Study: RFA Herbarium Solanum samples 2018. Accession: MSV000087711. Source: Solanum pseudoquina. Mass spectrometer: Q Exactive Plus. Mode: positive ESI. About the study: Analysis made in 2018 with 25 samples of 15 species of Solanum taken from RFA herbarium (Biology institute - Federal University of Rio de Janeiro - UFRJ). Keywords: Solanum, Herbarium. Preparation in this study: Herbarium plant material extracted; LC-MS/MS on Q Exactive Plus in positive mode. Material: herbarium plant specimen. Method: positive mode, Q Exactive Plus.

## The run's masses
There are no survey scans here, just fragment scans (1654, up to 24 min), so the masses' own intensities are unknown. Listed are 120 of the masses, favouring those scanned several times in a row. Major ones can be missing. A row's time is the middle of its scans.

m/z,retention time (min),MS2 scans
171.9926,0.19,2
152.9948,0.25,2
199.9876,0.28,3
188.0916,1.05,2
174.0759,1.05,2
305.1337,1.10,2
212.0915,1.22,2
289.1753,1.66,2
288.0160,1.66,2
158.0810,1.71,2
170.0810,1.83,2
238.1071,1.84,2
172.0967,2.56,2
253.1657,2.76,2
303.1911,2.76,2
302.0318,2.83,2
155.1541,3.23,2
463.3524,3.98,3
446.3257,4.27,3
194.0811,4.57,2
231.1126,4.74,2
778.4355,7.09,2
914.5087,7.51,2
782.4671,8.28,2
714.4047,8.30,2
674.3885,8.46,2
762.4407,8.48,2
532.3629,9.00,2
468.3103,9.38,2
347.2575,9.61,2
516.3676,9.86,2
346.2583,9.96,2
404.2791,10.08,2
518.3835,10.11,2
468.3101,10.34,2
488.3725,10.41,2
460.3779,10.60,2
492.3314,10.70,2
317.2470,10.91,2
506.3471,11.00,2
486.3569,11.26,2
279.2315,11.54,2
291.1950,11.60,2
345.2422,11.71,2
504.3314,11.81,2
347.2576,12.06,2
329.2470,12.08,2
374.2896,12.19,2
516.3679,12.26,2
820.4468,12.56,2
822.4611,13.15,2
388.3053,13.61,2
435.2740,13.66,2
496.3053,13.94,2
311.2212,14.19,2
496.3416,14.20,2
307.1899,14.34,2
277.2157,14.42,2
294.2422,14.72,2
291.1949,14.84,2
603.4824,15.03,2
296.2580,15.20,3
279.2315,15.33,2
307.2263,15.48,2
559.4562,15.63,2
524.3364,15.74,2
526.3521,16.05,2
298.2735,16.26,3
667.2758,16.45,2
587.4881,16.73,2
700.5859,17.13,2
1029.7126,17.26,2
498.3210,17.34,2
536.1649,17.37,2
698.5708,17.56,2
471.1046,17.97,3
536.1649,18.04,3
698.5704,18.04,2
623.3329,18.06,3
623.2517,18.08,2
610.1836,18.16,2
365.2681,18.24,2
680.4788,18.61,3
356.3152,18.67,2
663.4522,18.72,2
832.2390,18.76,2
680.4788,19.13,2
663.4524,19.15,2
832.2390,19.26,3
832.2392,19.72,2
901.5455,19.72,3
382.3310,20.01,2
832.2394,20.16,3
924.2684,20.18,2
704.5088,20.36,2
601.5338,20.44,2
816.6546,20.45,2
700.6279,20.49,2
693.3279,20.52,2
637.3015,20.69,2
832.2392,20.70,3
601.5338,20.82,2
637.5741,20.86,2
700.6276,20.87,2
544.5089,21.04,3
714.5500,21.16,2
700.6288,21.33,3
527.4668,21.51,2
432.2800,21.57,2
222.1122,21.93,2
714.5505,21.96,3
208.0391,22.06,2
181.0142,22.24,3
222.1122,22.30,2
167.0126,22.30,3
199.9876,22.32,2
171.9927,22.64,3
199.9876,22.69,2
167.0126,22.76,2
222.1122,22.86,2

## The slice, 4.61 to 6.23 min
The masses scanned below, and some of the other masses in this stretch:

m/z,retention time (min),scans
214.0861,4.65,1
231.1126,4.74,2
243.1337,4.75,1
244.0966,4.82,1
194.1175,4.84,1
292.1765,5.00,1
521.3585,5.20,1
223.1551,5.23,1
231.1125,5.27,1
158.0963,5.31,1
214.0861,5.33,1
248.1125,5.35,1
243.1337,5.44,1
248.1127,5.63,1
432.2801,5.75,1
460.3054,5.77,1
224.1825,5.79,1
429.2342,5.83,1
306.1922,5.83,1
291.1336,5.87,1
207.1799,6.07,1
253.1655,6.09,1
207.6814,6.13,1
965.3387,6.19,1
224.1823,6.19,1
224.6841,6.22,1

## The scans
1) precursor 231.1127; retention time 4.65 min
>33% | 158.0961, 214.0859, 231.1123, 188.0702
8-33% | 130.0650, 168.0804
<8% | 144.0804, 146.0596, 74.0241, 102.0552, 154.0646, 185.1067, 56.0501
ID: [M+H]+ of Tetrahydroharman-3-carboxylic acid (C13H14N2O2); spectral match. N1C(C(=O)O)Cc2c([nH]c3ccccc23)C1C. Class: Alkaloids and derivatives / Harmala alkaloids.
Peak assignments: 56.0501: C3H6N+; 74.0241: C2H4NO2+; 102.0552: C4H8NO2+; 130.0650: C9H8N+ indolylmethyl (quinolinium); 144.0804: C10H10N+ loss of C3H5NO2; 146.0596: C9H8NO+ loss of C4H7NO; 154.0646: C11H8N+ loss of C2H7NO2; 158.0961: C11H12N+ loss of C2H3NO2; 168.0804: C12H10N+ loss of CH5NO2; 185.1067: C12H13N2+ loss of CH2O2; 188.0702: C11H10NO2+ loss of C2H5N; 214.0859: C13H12NO2+ loss of NH3; 231.1123: C13H15N2O2+ (precursor)

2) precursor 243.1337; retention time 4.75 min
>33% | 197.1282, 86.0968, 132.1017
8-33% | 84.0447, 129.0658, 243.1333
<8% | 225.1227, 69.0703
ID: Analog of Pyroglutamylvaline (CC(C)C(NC(=O)C1CCC(=O)N1)C(=O)O); mass difference +14.0157, +CH2. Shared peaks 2, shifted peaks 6. Ion C11H19N2O4+, neutral C11H18N2O4. Suggests one more CH2 (methylated form or homolog). The formula is firmer than the structure.
Peak assignments: 69.0703: C5H9+; 84.0447: C4H6NO+; 86.0968: C5H12N+; 129.0658: C5H9N2O2+; 132.1017: C6H14NO2+; 197.1282: C10H17N2O2+ loss of CH2O2; 225.1227: C11H17N2O3+ loss of H2O; 243.1333: C11H19N2O4+ (precursor)

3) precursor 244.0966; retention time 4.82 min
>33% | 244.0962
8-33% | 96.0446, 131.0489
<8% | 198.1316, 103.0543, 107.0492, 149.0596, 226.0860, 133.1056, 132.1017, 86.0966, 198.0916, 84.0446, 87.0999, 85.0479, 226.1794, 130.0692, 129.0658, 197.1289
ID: The ion is C14H14NO3+. (p = 0.94).
Peak assignments: 84.0446: C4H6NO+; 96.0446: C5H6NO+; 103.0543: C8H7+; 107.0492: C7H7O+; 131.0489: C9H7O+; 149.0596: C9H9O2+ loss of C5H5NO; 198.0916: C13H12NO+ loss of CH2O2; 226.0860: C14H12NO2+ loss of H2O; 244.0962: C14H14NO3+ (precursor)

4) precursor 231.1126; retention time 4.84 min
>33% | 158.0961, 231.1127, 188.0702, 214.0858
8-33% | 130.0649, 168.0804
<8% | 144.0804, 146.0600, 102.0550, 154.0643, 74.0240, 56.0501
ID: C13H14N2O2, seen as [M+H]+. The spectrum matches Tetrahydroharman-3-carboxylic acid, CC1NC(C(=O)O)Cc2c1[nH]c1ccccc21 (MSI level 2). Class: Alkaloids and derivatives > Harmala alkaloids.
Peak assignments: 74.0240: C2H4NO2+; 102.0550: C4H8NO2+; 130.0649: C9H8N+ indolylmethyl (quinolinium); 144.0804: C10H10N+ loss of C3H5NO2; 146.0600: C9H8NO+ loss of C4H7NO; 154.0643: C11H8N+ loss of C2H7NO2; 158.0961: C11H12N+ loss of C2H3NO2; 168.0804: C12H10N+ loss of CH5NO2; 188.0702: C11H10NO2+ loss of C2H5N; 214.0858: C13H12NO2+ loss of NH3; 231.1127: C13H15N2O2+ (precursor)

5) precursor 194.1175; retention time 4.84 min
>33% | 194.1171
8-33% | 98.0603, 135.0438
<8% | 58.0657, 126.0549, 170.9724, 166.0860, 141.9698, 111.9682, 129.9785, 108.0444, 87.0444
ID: The ion is C11H16NO2+. (p = 0.98).
Peak assignments: 58.0657: C3H8N+; 98.0603: C5H8NO+ loss of C6H8O; 126.0549: C6H8NO2+ loss of C5H8; 135.0438: C8H7O2+ loss of C3H9N; 166.0860: C9H12NO2+ loss of C2H4; 194.1171: C11H16NO2+ (precursor)

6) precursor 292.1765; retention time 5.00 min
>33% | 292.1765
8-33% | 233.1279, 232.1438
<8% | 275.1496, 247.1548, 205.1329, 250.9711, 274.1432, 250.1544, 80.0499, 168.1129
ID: Likely formula C14H21N5O2 ([M+H]+, ion C14H22N5O2+). (p = 0.74).
Peak assignments: 80.0499: C5H6N+; 205.1329: C12H17N2O+ loss of C2H5N3O; 232.1438: C13H18N3O+ loss of CH4N2O; 233.1279: C13H17N2O2+ loss of CH5N3; 247.1548: C13H19N4O+ loss of CH3NO; 250.1544: C13H20N3O2+ loss of CH2N2; 275.1496: C14H19N4O2+ loss of NH3; 292.1765: C14H22N5O2+ (precursor)

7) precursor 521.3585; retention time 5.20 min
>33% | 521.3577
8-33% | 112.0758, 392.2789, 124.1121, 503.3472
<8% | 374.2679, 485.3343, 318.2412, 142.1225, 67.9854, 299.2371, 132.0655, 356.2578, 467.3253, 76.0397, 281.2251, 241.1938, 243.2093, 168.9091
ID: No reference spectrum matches. Ranked ion formulas (unconfirmed): C29H49N2O6+ 0.72. Top candidate: [M+H]+ of C29H48N2O6. Assuming C29H49N2O6+: assigned ions: 503.3472 C29H47N2O5+, 467.3253 C29H43N2O3+, 392.2789 C23H38NO4+, 374.2679 C23H36NO3+, 356.2578 C23H34NO2+, 299.2371 C21H31O+, 281.2251 C21H29+, 241.1938 C18H25+, 142.1225 C8H16NO+, 132.0655 C5H10NO3+, 124.1121 C8H14N+, 112.0758 C6H10NO+, 76.0397 C2H6NO2+. Mass differences fit H2O to 503.3472.

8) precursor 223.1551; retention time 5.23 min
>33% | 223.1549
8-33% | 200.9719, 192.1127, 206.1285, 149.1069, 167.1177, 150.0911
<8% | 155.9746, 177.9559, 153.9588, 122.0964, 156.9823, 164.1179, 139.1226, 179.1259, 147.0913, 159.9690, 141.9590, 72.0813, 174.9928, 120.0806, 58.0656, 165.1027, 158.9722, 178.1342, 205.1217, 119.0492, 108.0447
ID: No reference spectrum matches. No formula scored well. Mass differences fit NH3 to 206.1285, CH5N to 192.1127. Small ions: 167.1177 C9H15N2O+, 164.1179 C9H14N3+, 150.0911 C9H12NO+, 149.1069 C9H13N2+, 147.0913 C9H11N2+, 139.1226 C8H15N2+, 122.0964 C8H12N+, 120.0806 C8H10N+.

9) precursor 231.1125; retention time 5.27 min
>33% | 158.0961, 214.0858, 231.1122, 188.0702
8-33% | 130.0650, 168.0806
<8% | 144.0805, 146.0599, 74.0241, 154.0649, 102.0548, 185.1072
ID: C13H14N2O2, seen as [M+H]+. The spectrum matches Tetrahydroharman-3-carboxylic acid, CC1NC(C(=O)O)Cc2c1[nH]c1ccccc21 (MSI level 2). A positional isomer or stereoisomer could give the same spectrum. Class: Alkaloids and derivatives / Harmala alkaloids.
Peak assignments: 74.0241: C2H4NO2+; 102.0548: C4H8NO2+; 130.0650: C9H8N+ indolylmethyl (quinolinium); 144.0805: C10H10N+ loss of C3H5NO2; 146.0599: C9H8NO+ loss of C4H7NO; 154.0649: C11H8N+ loss of C2H7NO2; 158.0961: C11H12N+ loss of C2H3NO2; 168.0806: C12H10N+ loss of CH5NO2; 185.1072: C12H13N2+ loss of CH2O2; 188.0702: C11H10NO2+ loss of C2H5N; 214.0858: C13H12NO2+ loss of NH3; 231.1122: C13H15N2O2+ (precursor)

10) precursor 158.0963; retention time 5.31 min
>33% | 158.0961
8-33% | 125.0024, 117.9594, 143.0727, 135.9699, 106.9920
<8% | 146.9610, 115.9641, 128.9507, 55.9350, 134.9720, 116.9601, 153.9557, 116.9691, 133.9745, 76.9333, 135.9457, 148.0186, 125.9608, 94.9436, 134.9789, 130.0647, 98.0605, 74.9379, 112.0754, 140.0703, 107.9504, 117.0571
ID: The ion is C11H12N+. Possibly formed in the source.

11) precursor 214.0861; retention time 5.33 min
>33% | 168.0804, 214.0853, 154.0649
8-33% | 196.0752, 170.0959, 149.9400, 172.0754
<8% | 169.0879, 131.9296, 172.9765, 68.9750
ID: Comes out with scan 9, and together they fit one molecule, C13H14N2O2, as [M+H]+ there and [M+H-NH3]+ here. The ion is then C13H12NO2+.
Peak assignments: 154.0649: C11H8N+ loss of C2H4O2; 168.0804: C12H10N+ loss of CH2O2; 170.0959: C12H12N+ loss of CO2; 172.0754: C11H10NO+ loss of C2H2O; 196.0752: C13H10NO+ loss of H2O; 214.0853: C13H12NO2+ (precursor)

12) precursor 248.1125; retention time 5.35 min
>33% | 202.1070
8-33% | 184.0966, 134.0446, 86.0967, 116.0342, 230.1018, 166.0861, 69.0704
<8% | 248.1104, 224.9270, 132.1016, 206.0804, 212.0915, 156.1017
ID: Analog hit: 2-(3-carboxypropanoylamino)-3-methylpentanoic acid | CCC(C)C(N=C(O)CCC(=O)O)C(=O)O | [M+H]+ | delta +15.9949 | +O. 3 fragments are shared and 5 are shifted. That gives C10H17NO6 ([M+H]+). The scaffold is a hypothesis.
Peak assignments: 69.0704: C5H9+; 86.0967: C5H12N+; 116.0342: C4H6NO3+; 132.1016: C6H14NO2+; 134.0446: C4H8NO4+; 184.0966: C9H14NO3+ loss of CH2O2 + H2O; 202.1070: C9H16NO4+ loss of CH2O2; 230.1018: C10H16NO5+ loss of H2O; 248.1104: C10H18NO6+ (precursor)

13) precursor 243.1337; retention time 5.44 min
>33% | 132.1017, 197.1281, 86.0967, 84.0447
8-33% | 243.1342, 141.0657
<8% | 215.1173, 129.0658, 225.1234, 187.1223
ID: Likely formula C11H18N2O4 ([M+H]+, ion C11H19N2O4+). (p = 0.82). Likely class: Carboxylic acids and derivatives.
Peak assignments: 84.0447: C4H6NO+; 86.0967: C5H12N+; 129.0658: C5H9N2O2+; 132.1017: C6H14NO2+; 141.0657: C6H9N2O2+; 197.1281: C10H17N2O2+ loss of CH2O2; 225.1234: C11H17N2O3+ loss of H2O; 243.1342: C11H19N2O4+ (precursor)
Chance of each structure for C11H18N2O4 [M+H]+: 3-(5-butan-2-yl-3,6-dioxopiperazin-2-yl)propanoic acid, CCC(C)C1NC(=O)C(CCC(=O)O)NC1=O (0.05); PyroglutamylIsoleucine, CCC(C)C(NC(=O)C1CCC(=O)N1)C(=O)O (0.05); Pyroglutamylleucine, CC(C)CC(NC(=O)C1CCC(=O)N1)C(=O)O (0.05); something else (0.85)

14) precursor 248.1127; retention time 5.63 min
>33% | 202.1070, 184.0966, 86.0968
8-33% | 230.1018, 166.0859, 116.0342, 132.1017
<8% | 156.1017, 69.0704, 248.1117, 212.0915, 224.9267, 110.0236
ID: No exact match. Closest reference: 2-(3-carboxypropanoylamino)-3-methylpentanoic acid, CCC(C)C(N=C(O)CCC(=O)O)C(=O)O ([M+H]+ 232.1179), shifted by +15.9949 (+O). (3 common, 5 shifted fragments) So [M+H]+ of C10H17NO6. Most simply an extra oxygen (hydroxylated or oxidized form), position undetermined. The formula is firmer than the structure.
Peak assignments: 69.0704: C5H9+; 86.0968: C5H12N+; 116.0342: C4H6NO3+; 132.1017: C6H14NO2+; 184.0966: C9H14NO3+ loss of CH2O2 + H2O; 202.1070: C9H16NO4+ loss of CH2O2; 230.1018: C10H16NO5+ loss of H2O; 248.1117: C10H18NO6+ (precursor)

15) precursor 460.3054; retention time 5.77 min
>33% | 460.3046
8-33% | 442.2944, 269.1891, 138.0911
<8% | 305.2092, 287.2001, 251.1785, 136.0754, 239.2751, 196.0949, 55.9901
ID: The ion is C27H42NO5+. (p = 0.97). Likely class: Steroids and steroid derivatives.
Peak assignments: 136.0754: C8H10NO+; 138.0911: C8H12NO+; 251.1785: C19H23+; 269.1891: C19H25O+; 287.2001: C19H27O2+; 442.2944: C27H40NO4+ loss of H2O; 460.3046: C27H42NO5+ (precursor)
Chance of each structure for C27H41NO5 [M+H]+: Cc1cnc(C(C)C2(O)CCC3C4CC(O)C5(O)CC(O)CCC5(C)C4CCC32C)c(O)c1 (in silico) (0.09); CC1C2C(CC3C4CC=C5CC(O)CCC5(C)C4CC(O)C32C)OC12CCC(C(=O)O)CN2 (0.07); something else (0.84)

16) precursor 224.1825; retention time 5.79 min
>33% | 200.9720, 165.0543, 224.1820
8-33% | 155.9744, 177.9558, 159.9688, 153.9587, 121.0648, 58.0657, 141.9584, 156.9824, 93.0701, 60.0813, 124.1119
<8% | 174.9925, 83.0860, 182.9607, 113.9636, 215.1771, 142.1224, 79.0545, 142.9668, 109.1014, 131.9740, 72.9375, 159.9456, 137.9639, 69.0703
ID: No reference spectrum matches. No formula scored well.

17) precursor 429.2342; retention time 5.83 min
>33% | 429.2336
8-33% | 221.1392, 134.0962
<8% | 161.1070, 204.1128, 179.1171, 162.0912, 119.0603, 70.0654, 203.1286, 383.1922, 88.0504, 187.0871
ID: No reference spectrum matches. Ranked ion formulas (unconfirmed): C19H33N4O7+ 0.29. Small ions: 161.1070 C10H13N2+, 134.0962 C9H12N+, 119.0603 C7H7N2+, 70.0654 C4H8N+.

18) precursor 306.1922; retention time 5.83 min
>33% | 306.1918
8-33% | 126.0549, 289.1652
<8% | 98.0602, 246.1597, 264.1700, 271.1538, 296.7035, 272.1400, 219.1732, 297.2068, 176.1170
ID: Ion formula probably C15H24N5O2+. (p = 0.56).
Peak assignments: 98.0602: C5H8NO+; 126.0549: C6H8NO2+; 246.1597: C14H20N3O+ loss of CH4N2O; 264.1700: C14H22N3O2+ loss of CH2N2; 289.1652: C15H21N4O2+ loss of NH3; 306.1918: C15H24N5O2+ (precursor)

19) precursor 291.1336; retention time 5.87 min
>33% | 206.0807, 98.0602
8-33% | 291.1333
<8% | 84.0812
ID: Likely formula C15H18N2O4 ([M+H]+, ion C15H19N2O4+). (p = 0.90).
Peak assignments: 84.0812: C5H10N+; 98.0602: C5H8NO+; 206.0807: C11H12NO3+ loss of C4H7NO; 291.1333: C15H19N2O4+ (precursor)

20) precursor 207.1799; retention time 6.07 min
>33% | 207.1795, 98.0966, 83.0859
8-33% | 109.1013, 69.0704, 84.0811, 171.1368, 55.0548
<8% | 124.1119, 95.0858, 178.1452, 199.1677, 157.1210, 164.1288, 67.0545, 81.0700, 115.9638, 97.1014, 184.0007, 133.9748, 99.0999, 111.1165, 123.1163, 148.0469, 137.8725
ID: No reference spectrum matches. No formula scored well.

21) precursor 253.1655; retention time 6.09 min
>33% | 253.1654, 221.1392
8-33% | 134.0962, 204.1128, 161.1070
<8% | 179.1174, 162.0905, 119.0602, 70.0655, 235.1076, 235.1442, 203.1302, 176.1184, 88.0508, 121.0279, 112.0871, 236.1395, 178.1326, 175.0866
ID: Ion formula probably C12H21N4O2+. (p = 0.82).
Peak assignments: 70.0655: C4H8N+; 119.0602: C7H7N2+; 134.0962: C9H12N+; 161.1070: C10H13N2+ loss of C2H8N2O2; 162.0905: C10H12NO+ loss of C2H9N3O; 179.1174: C10H15N2O+ loss of C2H6N2O; 204.1128: C11H14N3O+; 253.1654: C12H21N4O2+ (precursor)

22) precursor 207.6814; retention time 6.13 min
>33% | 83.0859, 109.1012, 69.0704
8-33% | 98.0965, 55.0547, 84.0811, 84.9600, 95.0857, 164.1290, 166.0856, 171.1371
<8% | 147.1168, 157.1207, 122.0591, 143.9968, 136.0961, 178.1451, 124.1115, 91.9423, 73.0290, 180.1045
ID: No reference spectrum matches. No formula scored well.

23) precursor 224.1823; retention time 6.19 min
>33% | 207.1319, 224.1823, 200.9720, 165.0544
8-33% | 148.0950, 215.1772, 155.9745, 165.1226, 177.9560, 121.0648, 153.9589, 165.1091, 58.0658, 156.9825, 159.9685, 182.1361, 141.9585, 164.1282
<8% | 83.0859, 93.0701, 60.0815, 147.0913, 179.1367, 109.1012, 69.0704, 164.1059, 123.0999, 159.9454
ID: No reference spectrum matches. No formula scored well. Mass differences fit C3H9N to 165.1091.

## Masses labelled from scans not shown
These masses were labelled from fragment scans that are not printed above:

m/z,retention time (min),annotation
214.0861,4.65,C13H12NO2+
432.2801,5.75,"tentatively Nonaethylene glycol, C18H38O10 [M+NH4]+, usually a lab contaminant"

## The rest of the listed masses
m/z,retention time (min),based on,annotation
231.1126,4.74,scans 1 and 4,"putatively Tetrahydroharman-3-carboxylic acid, C13H14N2O2 [M+H]+"
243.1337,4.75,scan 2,C11H19N2O4+
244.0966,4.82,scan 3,C14H14NO3+
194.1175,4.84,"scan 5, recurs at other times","C11H16NO2+ (perhaps background, or a peak's tail)"
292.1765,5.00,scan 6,probably C14H21N5O2 [M+H]+
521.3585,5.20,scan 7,unknown
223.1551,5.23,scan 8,unknown
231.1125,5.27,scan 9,"putatively Tetrahydroharman-3-carboxylic acid, C13H14N2O2 [M+H]+"
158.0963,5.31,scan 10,probably C11H12N+
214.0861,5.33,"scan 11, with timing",probably [M+H-NH3]+ of the molecule that gives 231.1125 (putatively Tetrahydroharman-3-carboxylic acid)
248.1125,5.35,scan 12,probably C10H17NO6 [M+H]+
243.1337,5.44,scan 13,probably C11H18N2O4 [M+H]+
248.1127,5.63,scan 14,probably C10H17NO6 [M+H]+
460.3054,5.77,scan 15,C27H42NO5+
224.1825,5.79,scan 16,unknown
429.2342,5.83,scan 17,unknown
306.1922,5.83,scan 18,tentatively C15H24N5O2+
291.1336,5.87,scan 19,probably C15H18N2O4 [M+H]+
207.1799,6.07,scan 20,unknown
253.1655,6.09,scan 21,tentatively C12H21N4O2+
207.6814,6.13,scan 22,unknown
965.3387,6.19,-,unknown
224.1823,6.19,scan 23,unknown
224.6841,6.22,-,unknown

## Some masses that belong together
- At 5.27 min, 2 masses probably come from one molecule, putatively Tetrahydroharman-3-carboxylic acid (C13H14N2O2): 231.1125 [M+H]+ and 214.0861 [M+H-NH3]+.